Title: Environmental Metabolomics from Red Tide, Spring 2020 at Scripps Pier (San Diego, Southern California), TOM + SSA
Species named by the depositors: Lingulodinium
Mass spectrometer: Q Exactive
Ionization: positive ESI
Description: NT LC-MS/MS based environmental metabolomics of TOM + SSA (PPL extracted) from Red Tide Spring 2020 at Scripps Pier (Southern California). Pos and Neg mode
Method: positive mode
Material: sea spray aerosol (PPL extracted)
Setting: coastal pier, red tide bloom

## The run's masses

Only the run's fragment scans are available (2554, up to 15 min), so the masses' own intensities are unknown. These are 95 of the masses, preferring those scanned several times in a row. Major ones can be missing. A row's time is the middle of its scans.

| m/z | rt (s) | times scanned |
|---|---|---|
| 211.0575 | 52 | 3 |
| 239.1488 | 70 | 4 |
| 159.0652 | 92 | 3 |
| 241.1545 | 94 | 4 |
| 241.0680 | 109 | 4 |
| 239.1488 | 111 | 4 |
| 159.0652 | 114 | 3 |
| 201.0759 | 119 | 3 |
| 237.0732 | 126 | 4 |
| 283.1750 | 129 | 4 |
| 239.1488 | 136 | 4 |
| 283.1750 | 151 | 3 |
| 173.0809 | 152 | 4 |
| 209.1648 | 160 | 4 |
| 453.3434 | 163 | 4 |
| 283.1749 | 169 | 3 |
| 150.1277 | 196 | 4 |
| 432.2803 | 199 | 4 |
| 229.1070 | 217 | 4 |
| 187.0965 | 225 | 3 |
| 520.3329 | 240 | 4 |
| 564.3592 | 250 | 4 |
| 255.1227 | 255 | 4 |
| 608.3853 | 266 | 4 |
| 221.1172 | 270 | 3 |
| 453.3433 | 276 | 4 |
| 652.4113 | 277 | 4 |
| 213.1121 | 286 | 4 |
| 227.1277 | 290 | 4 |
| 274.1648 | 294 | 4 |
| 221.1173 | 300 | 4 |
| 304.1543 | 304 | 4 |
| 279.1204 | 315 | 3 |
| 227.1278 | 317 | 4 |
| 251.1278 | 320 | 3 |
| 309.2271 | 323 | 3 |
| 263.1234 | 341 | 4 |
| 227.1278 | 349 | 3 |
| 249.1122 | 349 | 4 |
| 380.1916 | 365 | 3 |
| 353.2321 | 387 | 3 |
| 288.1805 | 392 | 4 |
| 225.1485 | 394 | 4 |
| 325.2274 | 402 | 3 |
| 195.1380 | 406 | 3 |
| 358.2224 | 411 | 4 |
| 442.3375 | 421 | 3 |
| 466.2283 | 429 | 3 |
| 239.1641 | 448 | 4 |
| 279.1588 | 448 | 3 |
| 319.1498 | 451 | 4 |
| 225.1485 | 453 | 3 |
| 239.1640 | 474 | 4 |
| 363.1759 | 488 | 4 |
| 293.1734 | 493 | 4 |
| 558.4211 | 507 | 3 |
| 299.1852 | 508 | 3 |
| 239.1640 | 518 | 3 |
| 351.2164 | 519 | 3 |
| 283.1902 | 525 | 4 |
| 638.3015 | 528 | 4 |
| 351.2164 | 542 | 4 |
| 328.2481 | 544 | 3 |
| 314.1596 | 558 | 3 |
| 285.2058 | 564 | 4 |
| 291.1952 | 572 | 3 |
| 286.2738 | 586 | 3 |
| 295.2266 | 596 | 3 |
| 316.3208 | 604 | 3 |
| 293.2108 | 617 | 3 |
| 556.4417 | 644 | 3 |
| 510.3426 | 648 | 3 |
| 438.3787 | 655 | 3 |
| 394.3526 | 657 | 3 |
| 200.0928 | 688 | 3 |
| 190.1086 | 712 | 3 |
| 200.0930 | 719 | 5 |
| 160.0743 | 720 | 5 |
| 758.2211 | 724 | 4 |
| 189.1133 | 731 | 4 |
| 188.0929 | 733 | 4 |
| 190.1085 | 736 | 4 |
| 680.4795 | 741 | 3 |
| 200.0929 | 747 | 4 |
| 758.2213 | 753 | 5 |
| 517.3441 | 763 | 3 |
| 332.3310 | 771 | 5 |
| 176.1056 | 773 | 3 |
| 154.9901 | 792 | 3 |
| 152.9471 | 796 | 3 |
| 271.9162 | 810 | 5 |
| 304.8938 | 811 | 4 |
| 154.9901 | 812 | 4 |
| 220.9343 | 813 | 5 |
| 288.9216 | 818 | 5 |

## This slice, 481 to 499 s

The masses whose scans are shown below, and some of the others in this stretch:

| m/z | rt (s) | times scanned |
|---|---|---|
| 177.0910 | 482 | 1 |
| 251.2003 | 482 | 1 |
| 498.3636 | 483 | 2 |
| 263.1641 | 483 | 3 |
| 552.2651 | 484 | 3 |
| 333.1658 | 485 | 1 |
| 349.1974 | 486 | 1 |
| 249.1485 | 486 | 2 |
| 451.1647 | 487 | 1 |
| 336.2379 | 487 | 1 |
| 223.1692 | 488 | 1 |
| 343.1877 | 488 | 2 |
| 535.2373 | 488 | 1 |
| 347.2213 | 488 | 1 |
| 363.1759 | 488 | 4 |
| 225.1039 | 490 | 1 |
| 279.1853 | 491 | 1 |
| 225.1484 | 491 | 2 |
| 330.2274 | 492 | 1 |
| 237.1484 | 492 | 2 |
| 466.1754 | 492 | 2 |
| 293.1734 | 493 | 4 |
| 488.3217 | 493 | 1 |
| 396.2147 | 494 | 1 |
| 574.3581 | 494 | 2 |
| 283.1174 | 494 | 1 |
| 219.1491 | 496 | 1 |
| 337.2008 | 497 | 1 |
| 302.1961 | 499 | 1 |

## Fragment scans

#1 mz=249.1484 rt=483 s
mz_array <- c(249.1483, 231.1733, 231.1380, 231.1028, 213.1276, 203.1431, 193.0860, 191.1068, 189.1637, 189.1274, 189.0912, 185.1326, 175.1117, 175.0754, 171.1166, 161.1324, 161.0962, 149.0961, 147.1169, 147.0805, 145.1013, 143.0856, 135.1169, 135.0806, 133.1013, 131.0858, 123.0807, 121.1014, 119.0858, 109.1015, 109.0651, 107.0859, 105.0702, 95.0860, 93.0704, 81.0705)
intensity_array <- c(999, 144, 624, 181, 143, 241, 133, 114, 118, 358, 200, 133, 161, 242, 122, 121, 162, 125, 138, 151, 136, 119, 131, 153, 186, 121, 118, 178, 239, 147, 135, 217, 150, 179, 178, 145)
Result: The ion is C15H21O3+.

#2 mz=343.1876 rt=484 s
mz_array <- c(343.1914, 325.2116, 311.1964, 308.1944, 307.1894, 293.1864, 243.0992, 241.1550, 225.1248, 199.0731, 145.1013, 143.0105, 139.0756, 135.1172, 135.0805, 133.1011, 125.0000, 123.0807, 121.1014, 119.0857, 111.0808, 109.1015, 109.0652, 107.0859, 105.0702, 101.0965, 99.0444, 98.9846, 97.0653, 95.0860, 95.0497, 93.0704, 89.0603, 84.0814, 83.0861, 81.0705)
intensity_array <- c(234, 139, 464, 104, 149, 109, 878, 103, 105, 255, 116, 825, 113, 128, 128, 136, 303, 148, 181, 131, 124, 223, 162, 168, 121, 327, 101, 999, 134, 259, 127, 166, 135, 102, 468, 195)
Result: Low-mass fragments fit 109.1015 C8H13+, 101.0965 C6H13O+, 95.0860 C7H11+, 83.0861 C6H11+, 81.0705 C6H9+.

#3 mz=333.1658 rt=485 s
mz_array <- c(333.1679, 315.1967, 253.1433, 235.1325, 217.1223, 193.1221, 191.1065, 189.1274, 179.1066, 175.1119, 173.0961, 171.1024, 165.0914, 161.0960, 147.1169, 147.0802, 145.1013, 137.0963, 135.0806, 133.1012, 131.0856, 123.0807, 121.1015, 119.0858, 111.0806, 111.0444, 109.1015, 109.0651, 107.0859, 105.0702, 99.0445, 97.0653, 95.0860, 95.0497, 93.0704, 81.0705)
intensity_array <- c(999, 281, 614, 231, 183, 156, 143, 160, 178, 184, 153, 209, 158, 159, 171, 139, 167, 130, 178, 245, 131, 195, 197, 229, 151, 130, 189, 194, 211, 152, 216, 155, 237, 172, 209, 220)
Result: Low-mass fragments fit 119.0858 C9H11+, 107.0859 C8H11+, 99.0445 C5H7O2+, 95.0860 C7H11+, 81.0705 C6H9+.

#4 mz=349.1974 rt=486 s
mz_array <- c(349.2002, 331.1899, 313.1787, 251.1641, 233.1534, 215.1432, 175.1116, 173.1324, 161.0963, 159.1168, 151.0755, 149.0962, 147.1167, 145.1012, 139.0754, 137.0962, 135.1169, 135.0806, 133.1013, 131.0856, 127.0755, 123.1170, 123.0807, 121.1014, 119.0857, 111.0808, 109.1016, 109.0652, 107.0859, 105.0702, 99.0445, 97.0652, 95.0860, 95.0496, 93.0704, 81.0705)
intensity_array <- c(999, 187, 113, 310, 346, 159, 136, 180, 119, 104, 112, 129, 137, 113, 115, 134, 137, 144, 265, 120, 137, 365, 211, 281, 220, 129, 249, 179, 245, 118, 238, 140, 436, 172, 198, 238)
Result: Ion C18H30NaO5+, likely [M+Na]+ of C18H30O5; structure open.

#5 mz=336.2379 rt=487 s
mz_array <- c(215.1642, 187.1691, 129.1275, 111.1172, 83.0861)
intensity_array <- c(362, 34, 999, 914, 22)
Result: Ion C16H34NO6+, likely [M+NH4]+ of C16H30O6; structure open.

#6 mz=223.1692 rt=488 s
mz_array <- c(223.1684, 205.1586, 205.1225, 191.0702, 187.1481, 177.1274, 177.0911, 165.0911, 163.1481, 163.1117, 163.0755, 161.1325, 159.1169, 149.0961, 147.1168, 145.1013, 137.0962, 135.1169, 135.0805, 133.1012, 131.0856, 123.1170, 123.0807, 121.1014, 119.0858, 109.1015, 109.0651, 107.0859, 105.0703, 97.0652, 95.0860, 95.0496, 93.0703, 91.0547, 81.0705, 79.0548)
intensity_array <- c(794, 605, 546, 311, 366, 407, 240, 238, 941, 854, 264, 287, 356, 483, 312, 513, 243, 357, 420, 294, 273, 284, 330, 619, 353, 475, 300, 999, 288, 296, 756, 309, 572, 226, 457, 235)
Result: The ion is C14H23O2+.

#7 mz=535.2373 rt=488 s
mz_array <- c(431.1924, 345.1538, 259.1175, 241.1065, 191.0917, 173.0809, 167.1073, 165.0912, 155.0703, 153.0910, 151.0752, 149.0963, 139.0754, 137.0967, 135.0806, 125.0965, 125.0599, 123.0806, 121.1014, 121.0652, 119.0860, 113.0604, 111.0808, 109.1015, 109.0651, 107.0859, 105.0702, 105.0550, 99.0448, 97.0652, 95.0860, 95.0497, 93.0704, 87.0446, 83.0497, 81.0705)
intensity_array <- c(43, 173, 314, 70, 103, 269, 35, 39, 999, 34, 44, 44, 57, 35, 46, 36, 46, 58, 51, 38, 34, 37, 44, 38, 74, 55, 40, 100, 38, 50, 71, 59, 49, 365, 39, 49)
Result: Fragment formulas: 259.1175 C12H19O6+, 155.0703 C8H11O3+, 87.0446 C4H7O2+. Likely CC(O)CC(=O)OC(C)CC(=O)OC(C)CC(=O)OC(C)CC(=O)OC(C)CC(=O)OC(C)CC(=O)O (C24H38O13, [M+H]+).
Ranked candidates for C24H38O13 [M+H]+:
- CC(O)CC(=O)OC(C)CC(=O)OC(C)CC(=O)OC(C)CC(=O)OC(C)CC(=O)OC(C)CC(=O)O: 71%
- not listed: 29%

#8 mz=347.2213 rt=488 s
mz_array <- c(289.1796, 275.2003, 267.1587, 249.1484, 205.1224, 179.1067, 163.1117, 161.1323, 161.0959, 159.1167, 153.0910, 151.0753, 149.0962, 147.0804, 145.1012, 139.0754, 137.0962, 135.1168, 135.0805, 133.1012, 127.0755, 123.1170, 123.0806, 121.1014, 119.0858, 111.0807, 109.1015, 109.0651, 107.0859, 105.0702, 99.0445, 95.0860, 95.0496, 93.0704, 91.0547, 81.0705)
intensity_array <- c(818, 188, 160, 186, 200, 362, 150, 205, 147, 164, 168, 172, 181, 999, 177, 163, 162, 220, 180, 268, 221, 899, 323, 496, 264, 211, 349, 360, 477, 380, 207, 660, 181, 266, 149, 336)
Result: Fragments: 147.0804 C10H11O+, 123.1170 C9H15+. Ion C21H31O4+, likely [M+H]+ of C21H30O4; structure open.

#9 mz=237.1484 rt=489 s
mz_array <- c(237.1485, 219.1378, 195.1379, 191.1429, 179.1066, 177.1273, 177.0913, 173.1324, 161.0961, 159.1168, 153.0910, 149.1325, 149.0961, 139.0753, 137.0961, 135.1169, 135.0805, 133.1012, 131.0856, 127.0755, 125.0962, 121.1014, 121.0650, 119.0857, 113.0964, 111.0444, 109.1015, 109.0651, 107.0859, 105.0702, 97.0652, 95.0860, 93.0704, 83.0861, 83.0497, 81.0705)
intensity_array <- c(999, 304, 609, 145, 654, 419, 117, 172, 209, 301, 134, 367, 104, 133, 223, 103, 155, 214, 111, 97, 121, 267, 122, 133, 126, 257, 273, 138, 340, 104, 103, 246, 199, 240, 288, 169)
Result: Ion C14H21O3+, likely [M+H]+ of C14H20O3; structure open.

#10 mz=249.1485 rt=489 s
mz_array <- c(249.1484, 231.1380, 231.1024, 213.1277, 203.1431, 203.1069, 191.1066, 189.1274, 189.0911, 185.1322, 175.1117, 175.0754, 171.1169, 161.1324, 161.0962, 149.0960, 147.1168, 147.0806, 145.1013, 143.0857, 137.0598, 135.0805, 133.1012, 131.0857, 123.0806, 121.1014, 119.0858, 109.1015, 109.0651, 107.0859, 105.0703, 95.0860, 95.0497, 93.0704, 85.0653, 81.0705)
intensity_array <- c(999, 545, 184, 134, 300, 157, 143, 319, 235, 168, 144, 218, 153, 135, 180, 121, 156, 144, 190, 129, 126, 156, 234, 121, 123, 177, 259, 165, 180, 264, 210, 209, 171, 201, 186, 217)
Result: The ion is C15H21O3+.

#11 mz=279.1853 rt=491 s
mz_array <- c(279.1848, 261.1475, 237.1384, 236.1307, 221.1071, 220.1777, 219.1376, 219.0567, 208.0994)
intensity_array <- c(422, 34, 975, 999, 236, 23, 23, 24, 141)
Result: Mass differences fit C3H6 to 237.1384. Ion C19H23N2+, likely [M+H]+ of C19H22N2; structure open.
Ranked candidates for C19H22N2 [M+H]+:
- CCN(c1ccc(-c2cc3ccccc3[nH]2)cc1)C(C)C (in silico): 10%
- not listed: 90%

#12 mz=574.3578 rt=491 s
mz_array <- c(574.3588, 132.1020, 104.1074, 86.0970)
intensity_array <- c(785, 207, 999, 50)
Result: Low-mass fragments fit 132.1020 C6H14NO2+, 104.1074 C5H14NO+, 86.0970 C5H12N+. Ranked ion formulas (unconfirmed): C29H52NO10+ 0.75.

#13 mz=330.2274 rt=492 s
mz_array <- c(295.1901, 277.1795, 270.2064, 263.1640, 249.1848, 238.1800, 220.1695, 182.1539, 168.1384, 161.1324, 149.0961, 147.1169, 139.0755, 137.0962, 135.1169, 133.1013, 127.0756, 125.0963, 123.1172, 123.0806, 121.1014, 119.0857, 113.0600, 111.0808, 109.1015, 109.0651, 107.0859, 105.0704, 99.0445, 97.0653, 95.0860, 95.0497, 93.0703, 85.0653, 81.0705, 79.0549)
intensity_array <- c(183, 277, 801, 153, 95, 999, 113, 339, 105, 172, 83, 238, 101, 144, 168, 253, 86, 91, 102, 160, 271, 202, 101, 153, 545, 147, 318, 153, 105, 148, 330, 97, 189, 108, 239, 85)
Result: Assigned ions: 270.2064 C15H28NO3+, 238.1800 C14H24NO2+, 182.1539 C11H20NO+, 109.1015 C8H13+. The ion is C17H32NO5+.

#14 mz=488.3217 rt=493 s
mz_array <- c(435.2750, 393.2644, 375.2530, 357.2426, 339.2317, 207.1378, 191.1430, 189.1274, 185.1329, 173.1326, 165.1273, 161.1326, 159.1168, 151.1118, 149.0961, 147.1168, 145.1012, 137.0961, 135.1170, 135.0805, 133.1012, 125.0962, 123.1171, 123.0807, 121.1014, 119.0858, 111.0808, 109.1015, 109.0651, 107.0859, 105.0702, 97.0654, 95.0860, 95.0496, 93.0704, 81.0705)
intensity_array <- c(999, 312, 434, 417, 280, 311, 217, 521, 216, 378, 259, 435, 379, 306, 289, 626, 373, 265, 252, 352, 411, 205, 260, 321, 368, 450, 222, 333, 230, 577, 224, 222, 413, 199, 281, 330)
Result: Assigned ions: 435.2750 C25H39O6+, 147.1168 C11H15+, 107.0859 C8H11+. Ion C25H46NO8+, likely [M+NH4]+ of C25H42O8; structure open.

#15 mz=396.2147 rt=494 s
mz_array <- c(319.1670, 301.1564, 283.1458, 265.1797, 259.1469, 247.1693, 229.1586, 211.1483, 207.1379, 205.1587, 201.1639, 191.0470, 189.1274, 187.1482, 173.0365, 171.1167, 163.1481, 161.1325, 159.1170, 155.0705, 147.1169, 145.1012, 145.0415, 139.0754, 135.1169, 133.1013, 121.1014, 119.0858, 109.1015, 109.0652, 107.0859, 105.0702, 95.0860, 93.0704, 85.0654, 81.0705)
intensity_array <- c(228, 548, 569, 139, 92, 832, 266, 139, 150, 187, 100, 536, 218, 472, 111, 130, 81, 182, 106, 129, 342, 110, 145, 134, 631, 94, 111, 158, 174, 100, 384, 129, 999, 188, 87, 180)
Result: Low-mass fragments fit 147.1169 C11H15+, 135.1169 C10H15+, 107.0859 C8H11+, 95.0860 C7H11+, 93.0704 C7H9+. Ranked ion formulas (unconfirmed): C17H35NO7P+ 0.62.

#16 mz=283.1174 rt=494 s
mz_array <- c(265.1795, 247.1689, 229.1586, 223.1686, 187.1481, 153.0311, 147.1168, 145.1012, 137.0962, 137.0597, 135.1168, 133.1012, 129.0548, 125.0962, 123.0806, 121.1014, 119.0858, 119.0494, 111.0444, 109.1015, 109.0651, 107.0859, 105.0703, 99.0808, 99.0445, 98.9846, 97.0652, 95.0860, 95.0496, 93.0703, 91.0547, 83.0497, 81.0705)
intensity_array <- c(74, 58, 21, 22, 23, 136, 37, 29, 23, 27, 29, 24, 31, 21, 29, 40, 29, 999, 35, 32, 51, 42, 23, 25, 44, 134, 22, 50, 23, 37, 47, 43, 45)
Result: Fragments: 119.0494 C8H7O+, 109.0651 C7H9O+, 95.0860 C7H11+, 91.0547 C7H7+. The ion is C14H19O6+.

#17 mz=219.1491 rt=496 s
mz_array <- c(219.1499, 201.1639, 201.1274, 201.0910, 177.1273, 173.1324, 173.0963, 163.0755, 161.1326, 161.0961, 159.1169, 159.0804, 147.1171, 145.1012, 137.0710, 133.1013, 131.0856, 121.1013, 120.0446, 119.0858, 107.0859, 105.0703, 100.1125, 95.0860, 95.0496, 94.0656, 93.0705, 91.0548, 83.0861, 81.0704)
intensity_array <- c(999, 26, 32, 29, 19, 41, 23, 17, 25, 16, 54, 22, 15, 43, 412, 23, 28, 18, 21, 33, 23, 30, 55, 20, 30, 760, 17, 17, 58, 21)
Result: Fragment formulas: 137.0710 C7H9N2O+, 94.0656 C6H8N+, 83.0861 C6H11+. Likely 1-cyclohexyl-3-phenylurea, O=C(Nc1ccccc1)NC1CCCCC1 (C13H18N2O, [M+H]+).
Ranked candidates for C13H18N2O [M+H]+:
- 1-cyclohexyl-3-phenylurea, O=C(Nc1ccccc1)NC1CCCCC1: 77%
- not listed: 23%

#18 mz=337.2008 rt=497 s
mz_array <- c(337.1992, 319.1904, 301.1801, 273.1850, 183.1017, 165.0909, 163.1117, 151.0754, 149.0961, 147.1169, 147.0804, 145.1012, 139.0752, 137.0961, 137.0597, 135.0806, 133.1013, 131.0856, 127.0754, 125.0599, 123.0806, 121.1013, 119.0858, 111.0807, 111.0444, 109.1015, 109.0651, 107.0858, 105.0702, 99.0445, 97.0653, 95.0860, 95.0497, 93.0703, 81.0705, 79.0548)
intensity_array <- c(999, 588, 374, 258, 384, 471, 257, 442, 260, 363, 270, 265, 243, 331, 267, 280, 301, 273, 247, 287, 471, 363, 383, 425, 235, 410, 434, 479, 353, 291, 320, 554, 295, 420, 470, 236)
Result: Assigned ions: 319.1904 C19H27O4+, 95.0860 C7H11+. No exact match. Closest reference: FA 18:2;O3 ([M+H-2H2O]+ 293.2111), shifted by +43.9898 (+CO2). That gives C19H29O5+. The link is tentative.

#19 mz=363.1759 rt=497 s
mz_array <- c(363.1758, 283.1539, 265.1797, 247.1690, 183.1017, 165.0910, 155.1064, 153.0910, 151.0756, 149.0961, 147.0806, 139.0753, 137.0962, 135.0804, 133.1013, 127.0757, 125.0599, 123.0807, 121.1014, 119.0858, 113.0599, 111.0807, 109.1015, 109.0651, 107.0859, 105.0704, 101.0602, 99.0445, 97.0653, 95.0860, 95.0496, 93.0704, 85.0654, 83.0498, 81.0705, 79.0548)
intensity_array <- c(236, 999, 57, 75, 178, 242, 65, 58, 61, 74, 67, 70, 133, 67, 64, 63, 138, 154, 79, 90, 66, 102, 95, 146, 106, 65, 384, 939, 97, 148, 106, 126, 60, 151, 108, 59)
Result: Elutes with scan 5, and the two masses fit one molecule, C16H30O6, as [M+NH4]+ there and [M+2Na-H]+ here. Going by this scan only: Low-mass fragments fit 109.0651 C7H9O+, 101.0602 C5H9O2+, 99.0445 C5H7O2+, 95.0860 C7H11+, 83.0498 C5H7O+.

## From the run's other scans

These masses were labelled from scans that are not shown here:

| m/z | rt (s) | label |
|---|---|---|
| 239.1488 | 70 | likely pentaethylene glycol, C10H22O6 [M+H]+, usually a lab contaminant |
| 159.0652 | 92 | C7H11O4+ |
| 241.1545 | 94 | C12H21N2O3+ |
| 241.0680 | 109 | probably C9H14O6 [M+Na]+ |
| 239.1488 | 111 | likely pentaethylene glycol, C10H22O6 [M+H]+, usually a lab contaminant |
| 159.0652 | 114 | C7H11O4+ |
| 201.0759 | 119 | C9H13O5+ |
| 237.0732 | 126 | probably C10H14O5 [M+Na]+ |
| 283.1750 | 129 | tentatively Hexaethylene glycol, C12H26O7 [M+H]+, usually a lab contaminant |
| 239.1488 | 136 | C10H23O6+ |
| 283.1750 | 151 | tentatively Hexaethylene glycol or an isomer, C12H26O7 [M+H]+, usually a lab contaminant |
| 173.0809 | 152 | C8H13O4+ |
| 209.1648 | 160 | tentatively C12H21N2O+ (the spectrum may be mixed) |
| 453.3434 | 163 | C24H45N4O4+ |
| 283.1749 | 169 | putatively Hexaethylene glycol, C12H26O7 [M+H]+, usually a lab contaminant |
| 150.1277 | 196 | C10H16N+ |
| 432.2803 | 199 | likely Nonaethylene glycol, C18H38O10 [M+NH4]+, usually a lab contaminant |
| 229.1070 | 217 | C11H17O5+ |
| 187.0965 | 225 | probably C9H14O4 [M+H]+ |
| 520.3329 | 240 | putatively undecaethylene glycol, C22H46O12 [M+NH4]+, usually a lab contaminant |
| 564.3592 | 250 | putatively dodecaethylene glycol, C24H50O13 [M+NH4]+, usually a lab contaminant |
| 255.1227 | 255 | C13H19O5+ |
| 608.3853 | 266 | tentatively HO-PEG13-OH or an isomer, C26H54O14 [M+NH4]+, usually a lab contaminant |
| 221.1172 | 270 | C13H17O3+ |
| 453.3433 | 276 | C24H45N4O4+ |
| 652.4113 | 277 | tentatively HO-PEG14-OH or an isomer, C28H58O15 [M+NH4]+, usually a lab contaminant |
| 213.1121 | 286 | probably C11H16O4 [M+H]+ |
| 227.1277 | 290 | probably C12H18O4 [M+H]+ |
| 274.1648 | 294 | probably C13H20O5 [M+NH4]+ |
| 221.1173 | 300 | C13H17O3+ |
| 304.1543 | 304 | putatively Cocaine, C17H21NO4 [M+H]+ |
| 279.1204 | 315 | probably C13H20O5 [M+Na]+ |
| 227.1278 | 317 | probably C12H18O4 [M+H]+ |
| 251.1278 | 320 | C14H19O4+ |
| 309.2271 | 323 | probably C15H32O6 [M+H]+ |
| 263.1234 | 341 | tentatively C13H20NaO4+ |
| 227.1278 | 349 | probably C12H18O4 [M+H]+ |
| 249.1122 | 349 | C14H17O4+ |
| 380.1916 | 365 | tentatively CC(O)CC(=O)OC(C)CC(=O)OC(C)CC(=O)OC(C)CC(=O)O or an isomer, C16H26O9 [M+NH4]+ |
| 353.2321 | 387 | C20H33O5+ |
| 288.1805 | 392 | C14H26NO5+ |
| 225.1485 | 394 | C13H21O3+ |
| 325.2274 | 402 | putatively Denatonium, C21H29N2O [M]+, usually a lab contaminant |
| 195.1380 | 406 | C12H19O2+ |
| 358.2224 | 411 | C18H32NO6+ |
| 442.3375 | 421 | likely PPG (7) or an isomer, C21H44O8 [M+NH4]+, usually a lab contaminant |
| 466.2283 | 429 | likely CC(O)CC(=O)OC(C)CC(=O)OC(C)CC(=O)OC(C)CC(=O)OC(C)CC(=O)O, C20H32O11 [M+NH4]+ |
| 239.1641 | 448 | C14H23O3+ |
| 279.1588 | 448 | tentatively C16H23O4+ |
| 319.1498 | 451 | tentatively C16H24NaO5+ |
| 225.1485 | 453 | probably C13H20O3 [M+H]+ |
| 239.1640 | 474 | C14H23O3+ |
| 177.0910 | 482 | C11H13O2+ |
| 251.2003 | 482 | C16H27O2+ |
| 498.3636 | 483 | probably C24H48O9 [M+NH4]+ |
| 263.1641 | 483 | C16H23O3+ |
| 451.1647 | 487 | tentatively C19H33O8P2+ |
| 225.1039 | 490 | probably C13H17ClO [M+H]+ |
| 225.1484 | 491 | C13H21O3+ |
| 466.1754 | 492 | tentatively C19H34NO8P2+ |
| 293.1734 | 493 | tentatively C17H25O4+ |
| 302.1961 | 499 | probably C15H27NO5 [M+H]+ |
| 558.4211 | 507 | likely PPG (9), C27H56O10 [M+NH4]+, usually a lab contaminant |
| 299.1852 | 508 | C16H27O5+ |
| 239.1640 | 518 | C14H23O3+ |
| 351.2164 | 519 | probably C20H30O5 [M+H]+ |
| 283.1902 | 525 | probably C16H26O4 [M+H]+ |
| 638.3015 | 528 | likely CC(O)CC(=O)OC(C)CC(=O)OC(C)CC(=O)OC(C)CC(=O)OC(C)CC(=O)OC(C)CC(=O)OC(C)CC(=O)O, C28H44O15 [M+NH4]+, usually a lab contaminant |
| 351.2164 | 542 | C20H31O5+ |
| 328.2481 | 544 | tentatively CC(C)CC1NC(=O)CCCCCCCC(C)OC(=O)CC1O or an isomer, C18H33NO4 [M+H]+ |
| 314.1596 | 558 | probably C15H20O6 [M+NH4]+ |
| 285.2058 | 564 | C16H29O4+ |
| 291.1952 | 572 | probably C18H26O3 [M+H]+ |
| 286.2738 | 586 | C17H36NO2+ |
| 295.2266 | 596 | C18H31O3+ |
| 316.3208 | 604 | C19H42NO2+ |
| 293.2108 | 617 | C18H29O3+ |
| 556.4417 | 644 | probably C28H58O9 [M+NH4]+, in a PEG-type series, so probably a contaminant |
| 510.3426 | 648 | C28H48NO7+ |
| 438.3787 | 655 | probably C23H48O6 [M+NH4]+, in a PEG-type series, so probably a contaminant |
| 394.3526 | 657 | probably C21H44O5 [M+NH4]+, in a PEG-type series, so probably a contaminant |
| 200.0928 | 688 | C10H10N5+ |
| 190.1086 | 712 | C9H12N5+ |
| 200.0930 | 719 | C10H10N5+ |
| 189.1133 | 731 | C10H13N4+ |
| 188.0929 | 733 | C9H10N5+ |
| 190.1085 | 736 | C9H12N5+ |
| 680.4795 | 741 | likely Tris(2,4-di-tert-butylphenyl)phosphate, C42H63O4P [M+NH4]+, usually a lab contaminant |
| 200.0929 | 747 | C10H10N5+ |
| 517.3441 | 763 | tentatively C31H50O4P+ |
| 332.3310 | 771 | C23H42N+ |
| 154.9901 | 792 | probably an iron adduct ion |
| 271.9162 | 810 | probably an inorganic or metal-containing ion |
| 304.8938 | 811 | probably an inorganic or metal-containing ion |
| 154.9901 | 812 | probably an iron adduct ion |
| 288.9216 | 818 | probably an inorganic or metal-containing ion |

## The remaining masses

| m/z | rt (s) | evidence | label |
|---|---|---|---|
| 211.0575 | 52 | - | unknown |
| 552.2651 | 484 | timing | probably [M+NH4]+ of the molecule that gives 535.2373 (C24H38O13), usually a lab contaminant |
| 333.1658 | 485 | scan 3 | unknown |
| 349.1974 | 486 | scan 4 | probably C18H30O5 [M+Na]+ |
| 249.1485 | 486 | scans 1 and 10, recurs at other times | C15H21O3+ (perhaps background, or a peak's tail) |
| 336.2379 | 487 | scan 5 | probably C16H30O6 [M+NH4]+ |
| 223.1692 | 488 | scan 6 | C14H23O2+ |
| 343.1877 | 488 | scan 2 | unknown |
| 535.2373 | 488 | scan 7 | likely CC(O)CC(=O)OC(C)CC(=O)OC(C)CC(=O)OC(C)CC(=O)OC(C)CC(=O)OC(C)CC(=O)O, C24H38O13 [M+H]+, usually a lab contaminant |
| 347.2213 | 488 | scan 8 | probably C21H30O4 [M+H]+ |
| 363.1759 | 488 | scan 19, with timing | probably [M+2Na-H]+ of the molecule that gives 336.2379 (C16H30O6) |
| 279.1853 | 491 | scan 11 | probably C19H22N2 [M+H]+ |
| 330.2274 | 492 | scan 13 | C17H32NO5+ |
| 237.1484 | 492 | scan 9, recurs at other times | probably C14H20O3 [M+H]+ (perhaps background, or a peak's tail) |
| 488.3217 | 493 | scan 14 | probably C25H42O8 [M+NH4]+ |
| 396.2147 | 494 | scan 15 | unknown |
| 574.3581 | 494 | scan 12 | unknown |
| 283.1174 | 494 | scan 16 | C14H19O6+ |
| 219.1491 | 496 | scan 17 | likely 1-cyclohexyl-3-phenylurea, C13H18N2O [M+H]+ |
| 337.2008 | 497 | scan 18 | C19H29O5+ |
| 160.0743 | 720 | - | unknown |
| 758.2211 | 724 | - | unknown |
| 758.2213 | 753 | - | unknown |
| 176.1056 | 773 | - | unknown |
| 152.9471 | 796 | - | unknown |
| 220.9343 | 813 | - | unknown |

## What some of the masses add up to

- At 487 s, 2 masses probably come from one molecule, C16H30O6: 336.2379 [M+NH4]+ and 363.1759 [M+2Na-H]+.
- At 488 s, 2 masses probably come from one molecule, likely CC(O)CC(=O)OC(C)CC(=O)OC(C)CC(=O)OC(C)CC(=O)OC(C)CC(=O)OC(C)CC(=O)O (C24H38O13), usually a lab contaminant: 535.2373 [M+H]+ and 552.2651 [M+NH4]+.